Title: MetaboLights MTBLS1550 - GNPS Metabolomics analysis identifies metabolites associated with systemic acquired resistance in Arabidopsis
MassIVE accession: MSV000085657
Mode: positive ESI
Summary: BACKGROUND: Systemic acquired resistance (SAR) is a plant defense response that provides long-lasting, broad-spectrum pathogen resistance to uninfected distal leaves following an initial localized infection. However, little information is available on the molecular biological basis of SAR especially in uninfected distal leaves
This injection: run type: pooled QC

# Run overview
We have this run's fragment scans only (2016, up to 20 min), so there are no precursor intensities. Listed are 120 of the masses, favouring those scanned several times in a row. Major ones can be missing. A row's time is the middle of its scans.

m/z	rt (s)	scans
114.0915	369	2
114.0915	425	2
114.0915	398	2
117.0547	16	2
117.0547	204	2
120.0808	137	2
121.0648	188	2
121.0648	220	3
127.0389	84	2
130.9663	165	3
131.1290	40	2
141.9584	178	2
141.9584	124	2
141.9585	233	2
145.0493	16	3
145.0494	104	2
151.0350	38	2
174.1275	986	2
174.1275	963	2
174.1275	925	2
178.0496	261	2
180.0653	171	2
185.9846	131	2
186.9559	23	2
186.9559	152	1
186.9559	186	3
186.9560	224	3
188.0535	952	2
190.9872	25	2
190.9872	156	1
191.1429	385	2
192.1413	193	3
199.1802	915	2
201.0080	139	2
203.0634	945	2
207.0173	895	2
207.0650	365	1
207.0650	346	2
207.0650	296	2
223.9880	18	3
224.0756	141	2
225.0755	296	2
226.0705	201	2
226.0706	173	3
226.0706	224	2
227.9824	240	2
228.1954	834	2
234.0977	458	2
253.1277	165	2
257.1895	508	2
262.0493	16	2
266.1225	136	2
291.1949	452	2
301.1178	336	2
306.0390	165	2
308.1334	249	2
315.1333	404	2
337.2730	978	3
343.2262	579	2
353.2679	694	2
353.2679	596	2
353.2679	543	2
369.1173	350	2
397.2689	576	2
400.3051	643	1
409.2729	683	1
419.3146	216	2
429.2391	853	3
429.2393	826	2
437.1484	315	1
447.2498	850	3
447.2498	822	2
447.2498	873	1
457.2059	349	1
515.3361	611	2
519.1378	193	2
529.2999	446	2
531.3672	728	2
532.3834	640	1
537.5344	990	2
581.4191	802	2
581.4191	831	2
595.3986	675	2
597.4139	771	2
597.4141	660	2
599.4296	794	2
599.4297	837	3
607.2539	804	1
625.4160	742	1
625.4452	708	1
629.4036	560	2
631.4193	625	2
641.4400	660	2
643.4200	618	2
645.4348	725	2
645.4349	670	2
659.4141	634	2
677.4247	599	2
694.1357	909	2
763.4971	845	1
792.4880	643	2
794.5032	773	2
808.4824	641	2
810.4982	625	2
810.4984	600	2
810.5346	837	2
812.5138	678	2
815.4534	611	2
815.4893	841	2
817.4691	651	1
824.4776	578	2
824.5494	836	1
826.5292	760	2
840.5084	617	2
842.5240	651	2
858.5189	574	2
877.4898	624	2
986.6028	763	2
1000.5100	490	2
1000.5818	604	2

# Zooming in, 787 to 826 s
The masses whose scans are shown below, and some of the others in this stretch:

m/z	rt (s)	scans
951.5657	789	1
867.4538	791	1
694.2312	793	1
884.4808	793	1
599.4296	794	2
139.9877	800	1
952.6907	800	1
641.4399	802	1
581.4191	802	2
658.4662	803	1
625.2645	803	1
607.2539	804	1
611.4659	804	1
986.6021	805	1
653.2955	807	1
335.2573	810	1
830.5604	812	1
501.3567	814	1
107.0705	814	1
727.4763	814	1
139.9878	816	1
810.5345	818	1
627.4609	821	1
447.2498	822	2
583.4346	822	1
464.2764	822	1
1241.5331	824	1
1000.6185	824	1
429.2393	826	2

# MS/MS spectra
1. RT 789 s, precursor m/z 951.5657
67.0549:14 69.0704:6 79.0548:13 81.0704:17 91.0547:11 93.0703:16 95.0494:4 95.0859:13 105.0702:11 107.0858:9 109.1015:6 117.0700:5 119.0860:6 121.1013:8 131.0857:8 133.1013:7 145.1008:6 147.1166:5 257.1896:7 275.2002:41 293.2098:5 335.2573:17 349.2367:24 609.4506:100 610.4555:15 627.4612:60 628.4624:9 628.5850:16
Precursor loses C12H20O10 to 627.4612. Small ions: 133.1013 C10H13+, 131.0857 C10H11+, 121.1013 C9H13+, 119.0860 C9H11+, 109.1015 C8H13+, 107.0858 C8H11+, 105.0702 C8H9+, 95.0859 C7H11+, 93.0703 C7H9+, 91.0547 C7H7+, 81.0704 C6H9+, 79.0548 C6H7+, 69.0704 C5H9+. No formula scored well. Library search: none.

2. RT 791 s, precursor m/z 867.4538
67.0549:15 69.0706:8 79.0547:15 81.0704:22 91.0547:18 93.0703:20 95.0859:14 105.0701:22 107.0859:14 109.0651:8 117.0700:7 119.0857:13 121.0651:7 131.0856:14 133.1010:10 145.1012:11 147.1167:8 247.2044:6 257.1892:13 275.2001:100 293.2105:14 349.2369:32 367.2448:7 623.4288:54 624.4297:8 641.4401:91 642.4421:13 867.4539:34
Small ions: 147.1167 C11H15+, 145.1012 C11H13+, 133.1010 C10H13+, 131.0856 C10H11+, 121.0651 C8H9O+, 119.0857 C9H11+, 117.0700 C9H9+, 109.0651 C7H9O+, 107.0859 C8H11+, 105.0701 C8H9+, 95.0859 C7H11+, 93.0703 C7H9+, 91.0547 C7H7+, 81.0704 C6H9+, 79.0547 C6H7+. Commonly read as 91.0547 (benzyl or tropylium), though other structures fit. No formula scored well. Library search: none.

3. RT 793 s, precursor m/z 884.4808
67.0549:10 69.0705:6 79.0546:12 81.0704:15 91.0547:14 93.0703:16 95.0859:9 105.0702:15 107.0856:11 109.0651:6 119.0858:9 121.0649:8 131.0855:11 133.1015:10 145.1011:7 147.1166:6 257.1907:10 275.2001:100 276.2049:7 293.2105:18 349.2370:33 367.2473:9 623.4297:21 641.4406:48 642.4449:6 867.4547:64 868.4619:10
Small ions: 147.1166 C11H15+, 145.1011 C11H13+, 133.1015 C10H13+, 131.0855 C10H11+, 121.0649 C8H9O+, 119.0858 C9H11+, 109.0651 C7H9O+, 107.0856 C8H11+, 105.0702 C8H9+, 95.0859 C7H11+, 93.0703 C7H9+, 91.0547 C7H7+, 81.0704 C6H9+, 79.0546 C6H7+, 69.0705 C5H9+. No formula scored well. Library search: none.

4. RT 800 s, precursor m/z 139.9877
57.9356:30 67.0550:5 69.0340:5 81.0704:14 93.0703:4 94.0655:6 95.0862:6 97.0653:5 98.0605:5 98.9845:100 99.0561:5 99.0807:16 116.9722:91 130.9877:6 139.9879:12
No formula scored well. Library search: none.

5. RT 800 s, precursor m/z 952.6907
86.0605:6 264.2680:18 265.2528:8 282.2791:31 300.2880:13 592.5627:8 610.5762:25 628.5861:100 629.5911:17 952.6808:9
The ion is C50H98NO15+.

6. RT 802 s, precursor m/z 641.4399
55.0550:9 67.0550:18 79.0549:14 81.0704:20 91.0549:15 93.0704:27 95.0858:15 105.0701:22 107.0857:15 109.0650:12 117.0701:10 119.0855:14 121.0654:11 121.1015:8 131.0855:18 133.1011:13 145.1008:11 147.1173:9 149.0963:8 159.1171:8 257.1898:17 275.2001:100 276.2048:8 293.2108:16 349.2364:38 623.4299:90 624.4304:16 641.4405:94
Best ion formula, uncertain: C39H61O7+. Estimated probability 0.72.
Peak assignments: 55.0550: C4H7+ | 67.0550: C5H7+ | 79.0549: C6H7+ | 81.0704: C6H9+ | 91.0549: C7H7+ | 93.0704: C7H9+ | 95.0858: C7H11+ | 105.0701: C8H9+ | 107.0857: C8H11+ | 109.0650: C7H9O+ | 117.0701: C9H9+ | 119.0855: C9H11+ | 121.0654: C8H9O+ | 121.1015: C9H13+ | 131.0855: C10H11+ | 133.1011: C10H13+ | 145.1008: C11H13+ | 147.1173: C11H15+ | 149.0963: C10H13O+ | 159.1171: C12H15+ | 257.1898: C18H25O+ | 275.2001: C18H27O2+ | 293.2108: C18H29O3+ | 623.4299: C39H59O6+ (loss of H2O) | 641.4405: precursor
Ranked candidates for C39H60O7 [M+H]+: CCC=CCC1C(=O)C=CC1CCCCCCCC(=O)OCC(CO)OC(=O)CCCCCCCC1C=CC(=O)C1CC=CCC (in silico) 13% | CCC=CCC1C(=O)C=CC1CCCCCCCC(=O)OCC(O)COC(=O)CCCCCCCC1C=CC(=O)C1CC=CCC (in silico) 4% | none of these 83%

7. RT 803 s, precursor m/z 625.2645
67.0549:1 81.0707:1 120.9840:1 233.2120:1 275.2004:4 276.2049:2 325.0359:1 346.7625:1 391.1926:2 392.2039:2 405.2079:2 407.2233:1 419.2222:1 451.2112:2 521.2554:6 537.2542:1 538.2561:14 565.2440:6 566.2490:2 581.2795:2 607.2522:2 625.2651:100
Best ion formula, uncertain: C35H37N4O7+. Estimated probability 0.74.
Peak assignments: 67.0549: C5H7+ | 81.0707: C6H9+ | 275.2004: C18H27O2+ | 391.1926: C26H23N4+ | 419.2222: C27H31O4+ | 451.2112: C27H31O6+ (loss of C8H6N4O) | 565.2440: C33H33N4O5+ (loss of C2H4O2) | 625.2651: precursor

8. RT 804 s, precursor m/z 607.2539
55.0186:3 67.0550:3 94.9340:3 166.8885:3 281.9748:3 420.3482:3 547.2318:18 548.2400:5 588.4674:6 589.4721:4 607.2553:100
Best ion formula, uncertain: C35H35N4O6+. Another ion of the same compound would help confirm this.

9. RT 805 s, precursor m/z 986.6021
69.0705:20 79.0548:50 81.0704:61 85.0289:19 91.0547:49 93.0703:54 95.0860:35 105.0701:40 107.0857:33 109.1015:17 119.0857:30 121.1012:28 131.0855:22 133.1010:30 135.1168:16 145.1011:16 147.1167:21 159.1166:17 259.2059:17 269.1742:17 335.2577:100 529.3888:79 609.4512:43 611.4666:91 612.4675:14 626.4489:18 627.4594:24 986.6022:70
Small ions: 159.1166 C12H15+, 147.1167 C11H15+, 145.1011 C11H13+, 135.1168 C10H15+, 133.1010 C10H13+, 131.0855 C10H11+, 121.1012 C9H13+, 119.0857 C9H11+, 109.1015 C8H13+, 107.0857 C8H11+, 105.0701 C8H9+, 95.0860 C7H11+, 93.0703 C7H9+, 91.0547 C7H7+, 85.0289 C4H5O2+, 81.0704 C6H9+, 79.0548 C6H7+. Commonly read as 91.0547 (benzyl or tropylium), though other structures fit. No formula scored well. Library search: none.

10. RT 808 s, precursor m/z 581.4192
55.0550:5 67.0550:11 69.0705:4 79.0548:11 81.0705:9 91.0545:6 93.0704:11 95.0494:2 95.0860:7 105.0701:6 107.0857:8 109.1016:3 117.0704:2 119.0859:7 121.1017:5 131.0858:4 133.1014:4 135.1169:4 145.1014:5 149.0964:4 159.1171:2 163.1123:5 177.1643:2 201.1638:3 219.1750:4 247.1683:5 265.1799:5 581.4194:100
Small ions: 163.1123 C11H15O+, 159.1171 C12H15+, 149.0964 C10H13O+, 145.1014 C11H13+, 135.1169 C10H15+, 133.1014 C10H13+, 131.0858 C10H11+, 121.1017 C9H13+, 119.0859 C9H11+, 117.0704 C9H9+, 109.1016 C8H13+, 107.0857 C8H11+, 105.0701 C8H9+, 95.0860 C7H11+, 95.0494 C6H7O+, 93.0704 C7H9+, 91.0545 C7H7+, 81.0705 C6H9+, 79.0548 C6H7+. Commonly read as 91.0545 (benzyl or tropylium), though other structures fit. No formula scored well. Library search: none.

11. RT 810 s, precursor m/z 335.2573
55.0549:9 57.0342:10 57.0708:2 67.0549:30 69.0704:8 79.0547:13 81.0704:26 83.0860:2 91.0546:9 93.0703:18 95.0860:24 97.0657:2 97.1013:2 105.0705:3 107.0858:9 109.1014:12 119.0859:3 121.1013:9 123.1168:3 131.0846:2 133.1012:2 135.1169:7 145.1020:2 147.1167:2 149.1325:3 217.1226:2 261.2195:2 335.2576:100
A weak lead: MG 18:3, C21H36O4, [M+H-H2O]+. Estimated probability 0.51.
Peak assignments: 55.0549: C4H7+ | 57.0342: C3H5O+ | 57.0708: C4H9+ | 67.0549: C5H7+ | 69.0704: C5H9+ | 79.0547: C6H7+ | 81.0704: C6H9+ | 83.0860: C6H11+ | 91.0546: C7H7+ | 93.0703: C7H9+ | 95.0860: C7H11+ | 97.0657: C6H9O+ | 97.1013: C7H13+ | 105.0705: C8H9+ | 107.0858: C8H11+ | 109.1014: C8H13+ | 119.0859: C9H11+ | 121.1013: C9H13+ | 123.1168: C9H15+ | 133.1012: C10H13+ | 135.1169: C10H15+ | 145.1020: C11H13+ (loss of C10H22O3) | 147.1167: C11H15+ (loss of C10H20O3) | 149.1325: C11H17+ (loss of C10H18O3) | 335.2576: precursor

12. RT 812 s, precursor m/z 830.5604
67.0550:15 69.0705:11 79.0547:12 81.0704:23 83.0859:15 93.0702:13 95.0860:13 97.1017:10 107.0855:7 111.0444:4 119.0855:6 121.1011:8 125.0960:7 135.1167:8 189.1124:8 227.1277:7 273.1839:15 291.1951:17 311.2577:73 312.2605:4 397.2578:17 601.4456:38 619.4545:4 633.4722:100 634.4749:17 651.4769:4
Small ions: 135.1167 C10H15+, 125.0960 C8H13O+, 121.1011 C9H13+, 119.0855 C9H11+, 107.0855 C8H11+, 97.1017 C7H13+, 95.0860 C7H11+, 93.0702 C7H9+, 83.0859 C6H11+, 81.0704 C6H9+, 79.0547 C6H7+, 69.0705 C5H9+. No formula scored well. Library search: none.

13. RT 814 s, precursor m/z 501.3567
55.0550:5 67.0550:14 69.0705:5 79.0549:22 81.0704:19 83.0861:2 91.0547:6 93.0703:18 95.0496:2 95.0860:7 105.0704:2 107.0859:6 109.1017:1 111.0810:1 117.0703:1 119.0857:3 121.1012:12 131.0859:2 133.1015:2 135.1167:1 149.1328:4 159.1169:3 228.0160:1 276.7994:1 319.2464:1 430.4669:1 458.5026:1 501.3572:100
Best ion formula, uncertain: C31H49O5+.
Peak assignments: 55.0550: C4H7+ | 67.0550: C5H7+ | 69.0705: C5H9+ | 79.0549: C6H7+ | 81.0704: C6H9+ | 83.0861: C6H11+ | 91.0547: C7H7+ | 93.0703: C7H9+ | 95.0496: C6H7O+ | 95.0860: C7H11+ | 105.0704: C8H9+ | 107.0859: C8H11+ | 109.1017: C8H13+ | 111.0810: C7H11O+ | 117.0703: C9H9+ | 119.0857: C9H11+ | 121.1012: C9H13+ | 131.0859: C10H11+ | 133.1015: C10H13+ | 135.1167: C10H15+ | 149.1328: C11H17+ | 159.1169: C12H15+ | 501.3572: precursor

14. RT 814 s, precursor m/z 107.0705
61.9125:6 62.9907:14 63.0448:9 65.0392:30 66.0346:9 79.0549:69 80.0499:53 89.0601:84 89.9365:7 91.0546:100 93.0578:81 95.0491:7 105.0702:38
The ion is C4H11O3+. Much of the strong signal is not assigned to this ion.

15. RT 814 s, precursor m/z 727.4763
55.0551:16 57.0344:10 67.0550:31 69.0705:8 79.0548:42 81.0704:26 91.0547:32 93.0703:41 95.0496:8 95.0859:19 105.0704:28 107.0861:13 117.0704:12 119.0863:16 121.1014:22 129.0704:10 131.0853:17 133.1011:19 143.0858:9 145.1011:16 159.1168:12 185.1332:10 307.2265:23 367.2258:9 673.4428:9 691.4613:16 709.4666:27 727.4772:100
Precursor loses H2O to 709.4666. Tentative formulas, best first: C43H67O9+, score 0.81. The first would be C43H66O9 as [M+H]+. Assuming C43H67O9+: fragment formulas: 709.4666 C43H65O8+, 307.2265 C19H31O3+, 185.1332 C14H17+, 159.1168 C12H15+, 145.1011 C11H13+, 143.0858 C11H11+, 133.1011 C10H13+, 131.0853 C10H11+, 129.0704 C10H9+, 121.1014 C9H13+, 119.0863 C9H11+, 117.0704 C9H9+, 107.0861 C8H11+, 105.0704 C8H9+, 95.0859 C7H11+, 95.0496 C6H7O+, 93.0703 C7H9+, 91.0547 C7H7+, 81.0704 C6H9+, 79.0548 C6H7+, 69.0705 C5H9+, 67.0550 C5H7+, 57.0344 C3H5O+, 55.0551 C4H7+. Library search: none.

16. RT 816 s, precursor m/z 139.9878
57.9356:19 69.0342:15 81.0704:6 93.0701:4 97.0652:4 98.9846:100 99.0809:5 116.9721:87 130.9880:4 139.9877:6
No formula scored well. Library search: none.

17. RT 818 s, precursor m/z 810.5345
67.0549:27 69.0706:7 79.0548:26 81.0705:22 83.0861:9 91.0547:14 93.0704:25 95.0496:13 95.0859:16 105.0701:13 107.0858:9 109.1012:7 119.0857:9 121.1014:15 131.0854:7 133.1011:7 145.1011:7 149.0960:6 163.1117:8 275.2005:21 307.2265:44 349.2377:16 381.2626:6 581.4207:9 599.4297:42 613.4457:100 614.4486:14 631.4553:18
Best ion formula, uncertain: C44H76NO12+. Estimated probability 0.59.
Peak assignments: 67.0549: C5H7+ | 69.0706: C5H9+ | 79.0548: C6H7+ | 81.0705: C6H9+ | 83.0861: C6H11+ | 91.0547: C7H7+ | 93.0704: C7H9+ | 95.0496: C6H7O+ | 95.0859: C7H11+ | 105.0701: C8H9+ | 107.0858: C8H11+ | 109.1012: C8H13+ | 119.0857: C9H11+ | 121.1014: C9H13+ | 131.0854: C10H11+ | 133.1011: C10H13+ | 145.1011: C11H13+ | 149.0960: C10H13O+ | 163.1117: C11H15O+ | 275.2005: C18H27O2+ | 307.2265: C19H31O3+ | 349.2377: C21H33O4+ | 599.4297: C37H59O6+ | 613.4457: C38H61O6+ (loss of C6H15NO6)

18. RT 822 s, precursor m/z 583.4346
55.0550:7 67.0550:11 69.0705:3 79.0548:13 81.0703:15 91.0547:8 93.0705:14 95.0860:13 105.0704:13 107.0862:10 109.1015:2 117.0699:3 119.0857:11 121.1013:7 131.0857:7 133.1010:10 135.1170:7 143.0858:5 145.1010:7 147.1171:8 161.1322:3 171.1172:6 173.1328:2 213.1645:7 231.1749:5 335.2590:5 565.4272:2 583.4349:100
Best ion formula, uncertain: C37H59O5+. Estimated probability 0.81.
Peak assignments: 55.0550: C4H7+ | 67.0550: C5H7+ | 69.0705: C5H9+ | 79.0548: C6H7+ | 81.0703: C6H9+ | 91.0547: C7H7+ | 93.0705: C7H9+ | 95.0860: C7H11+ | 105.0704: C8H9+ | 107.0862: C8H11+ | 109.1015: C8H13+ | 117.0699: C9H9+ | 119.0857: C9H11+ | 121.1013: C9H13+ | 131.0857: C10H11+ | 133.1010: C10H13+ | 135.1170: C10H15+ | 143.0858: C11H11+ | 145.1010: C11H13+ | 147.1171: C11H15+ | 161.1322: C12H17+ | 171.1172: C13H15+ | 173.1328: C13H17+ | 213.1645: C16H21+ | 231.1749: C16H23O+ | 335.2590: C21H35O3+ | 565.4272: C37H57O4+ (loss of H2O) | 583.4349: precursor

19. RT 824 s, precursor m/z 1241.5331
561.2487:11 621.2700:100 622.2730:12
Best ion formula, uncertain: C72H73N8O12+. Much of the strong signal is not assigned to this ion.

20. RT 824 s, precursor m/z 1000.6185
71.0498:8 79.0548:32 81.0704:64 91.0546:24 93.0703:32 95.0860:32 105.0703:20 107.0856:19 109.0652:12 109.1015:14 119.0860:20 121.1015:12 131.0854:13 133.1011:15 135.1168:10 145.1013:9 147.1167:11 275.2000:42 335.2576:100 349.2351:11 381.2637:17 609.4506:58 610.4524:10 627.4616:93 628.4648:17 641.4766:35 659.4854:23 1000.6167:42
Small ions: 147.1167 C11H15+, 145.1013 C11H13+, 135.1168 C10H15+, 133.1011 C10H13+, 131.0854 C10H11+, 121.1015 C9H13+, 119.0860 C9H11+, 109.1015 C8H13+, 109.0652 C7H9O+, 107.0856 C8H11+, 105.0703 C8H9+, 95.0860 C7H11+, 93.0703 C7H9+, 91.0546 C7H7+, 81.0704 C6H9+, 79.0548 C6H7+, 71.0498 C4H7O+. Commonly read as 91.0546 (benzyl or tropylium), though other structures fit. No formula scored well. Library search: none.

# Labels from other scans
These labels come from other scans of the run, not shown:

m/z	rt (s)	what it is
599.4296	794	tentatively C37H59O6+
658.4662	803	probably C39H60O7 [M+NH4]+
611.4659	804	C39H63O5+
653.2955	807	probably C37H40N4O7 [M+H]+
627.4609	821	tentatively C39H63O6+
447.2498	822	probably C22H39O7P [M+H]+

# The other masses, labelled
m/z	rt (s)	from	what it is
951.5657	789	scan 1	no label
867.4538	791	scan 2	no label
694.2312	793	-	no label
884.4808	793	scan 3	no label
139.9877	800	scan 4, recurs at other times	no label (perhaps background, or a peak's tail)
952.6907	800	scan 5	probably C50H98NO15+
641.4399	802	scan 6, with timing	probably [M+H]+ of the molecule that gives 658.4662 (C39H60O7)
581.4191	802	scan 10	no label
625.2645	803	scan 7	tentatively C35H37N4O7+
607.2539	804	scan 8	tentatively C35H35N4O6+
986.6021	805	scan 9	no label
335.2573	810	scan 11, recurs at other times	tentatively MG 18:3, C21H36O4 [M+H-H2O]+ (perhaps background, or a peak's tail)
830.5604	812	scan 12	no label
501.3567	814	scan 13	tentatively C31H49O5+
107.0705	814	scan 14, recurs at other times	probably C4H11O3+ (the spectrum may be mixed) (perhaps background, or a peak's tail)
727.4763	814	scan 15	no label
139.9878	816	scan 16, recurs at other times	no label (perhaps background, or a peak's tail)
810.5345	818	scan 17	tentatively C44H76NO12+
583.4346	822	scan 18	tentatively C37H59O5+
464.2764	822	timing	probably [M+NH4]+ of the molecule that gives 447.2498 (C22H39O7P)
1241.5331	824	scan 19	tentatively C72H73N8O12+ (the spectrum may be mixed)
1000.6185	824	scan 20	no label
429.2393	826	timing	probably [M+H-H2O]+ of the molecule that gives 447.2498 (C22H39O7P)

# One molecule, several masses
- At 803 s, 2 masses probably come from one molecule, C39H60O7: 658.4662 [M+NH4]+ and 641.4399 [M+H]+.
- At 822 s, 3 masses probably come from one molecule, C22H39O7P: 447.2498 [M+H]+, 464.2764 [M+NH4]+ and 429.2393 [M+H-H2O]+.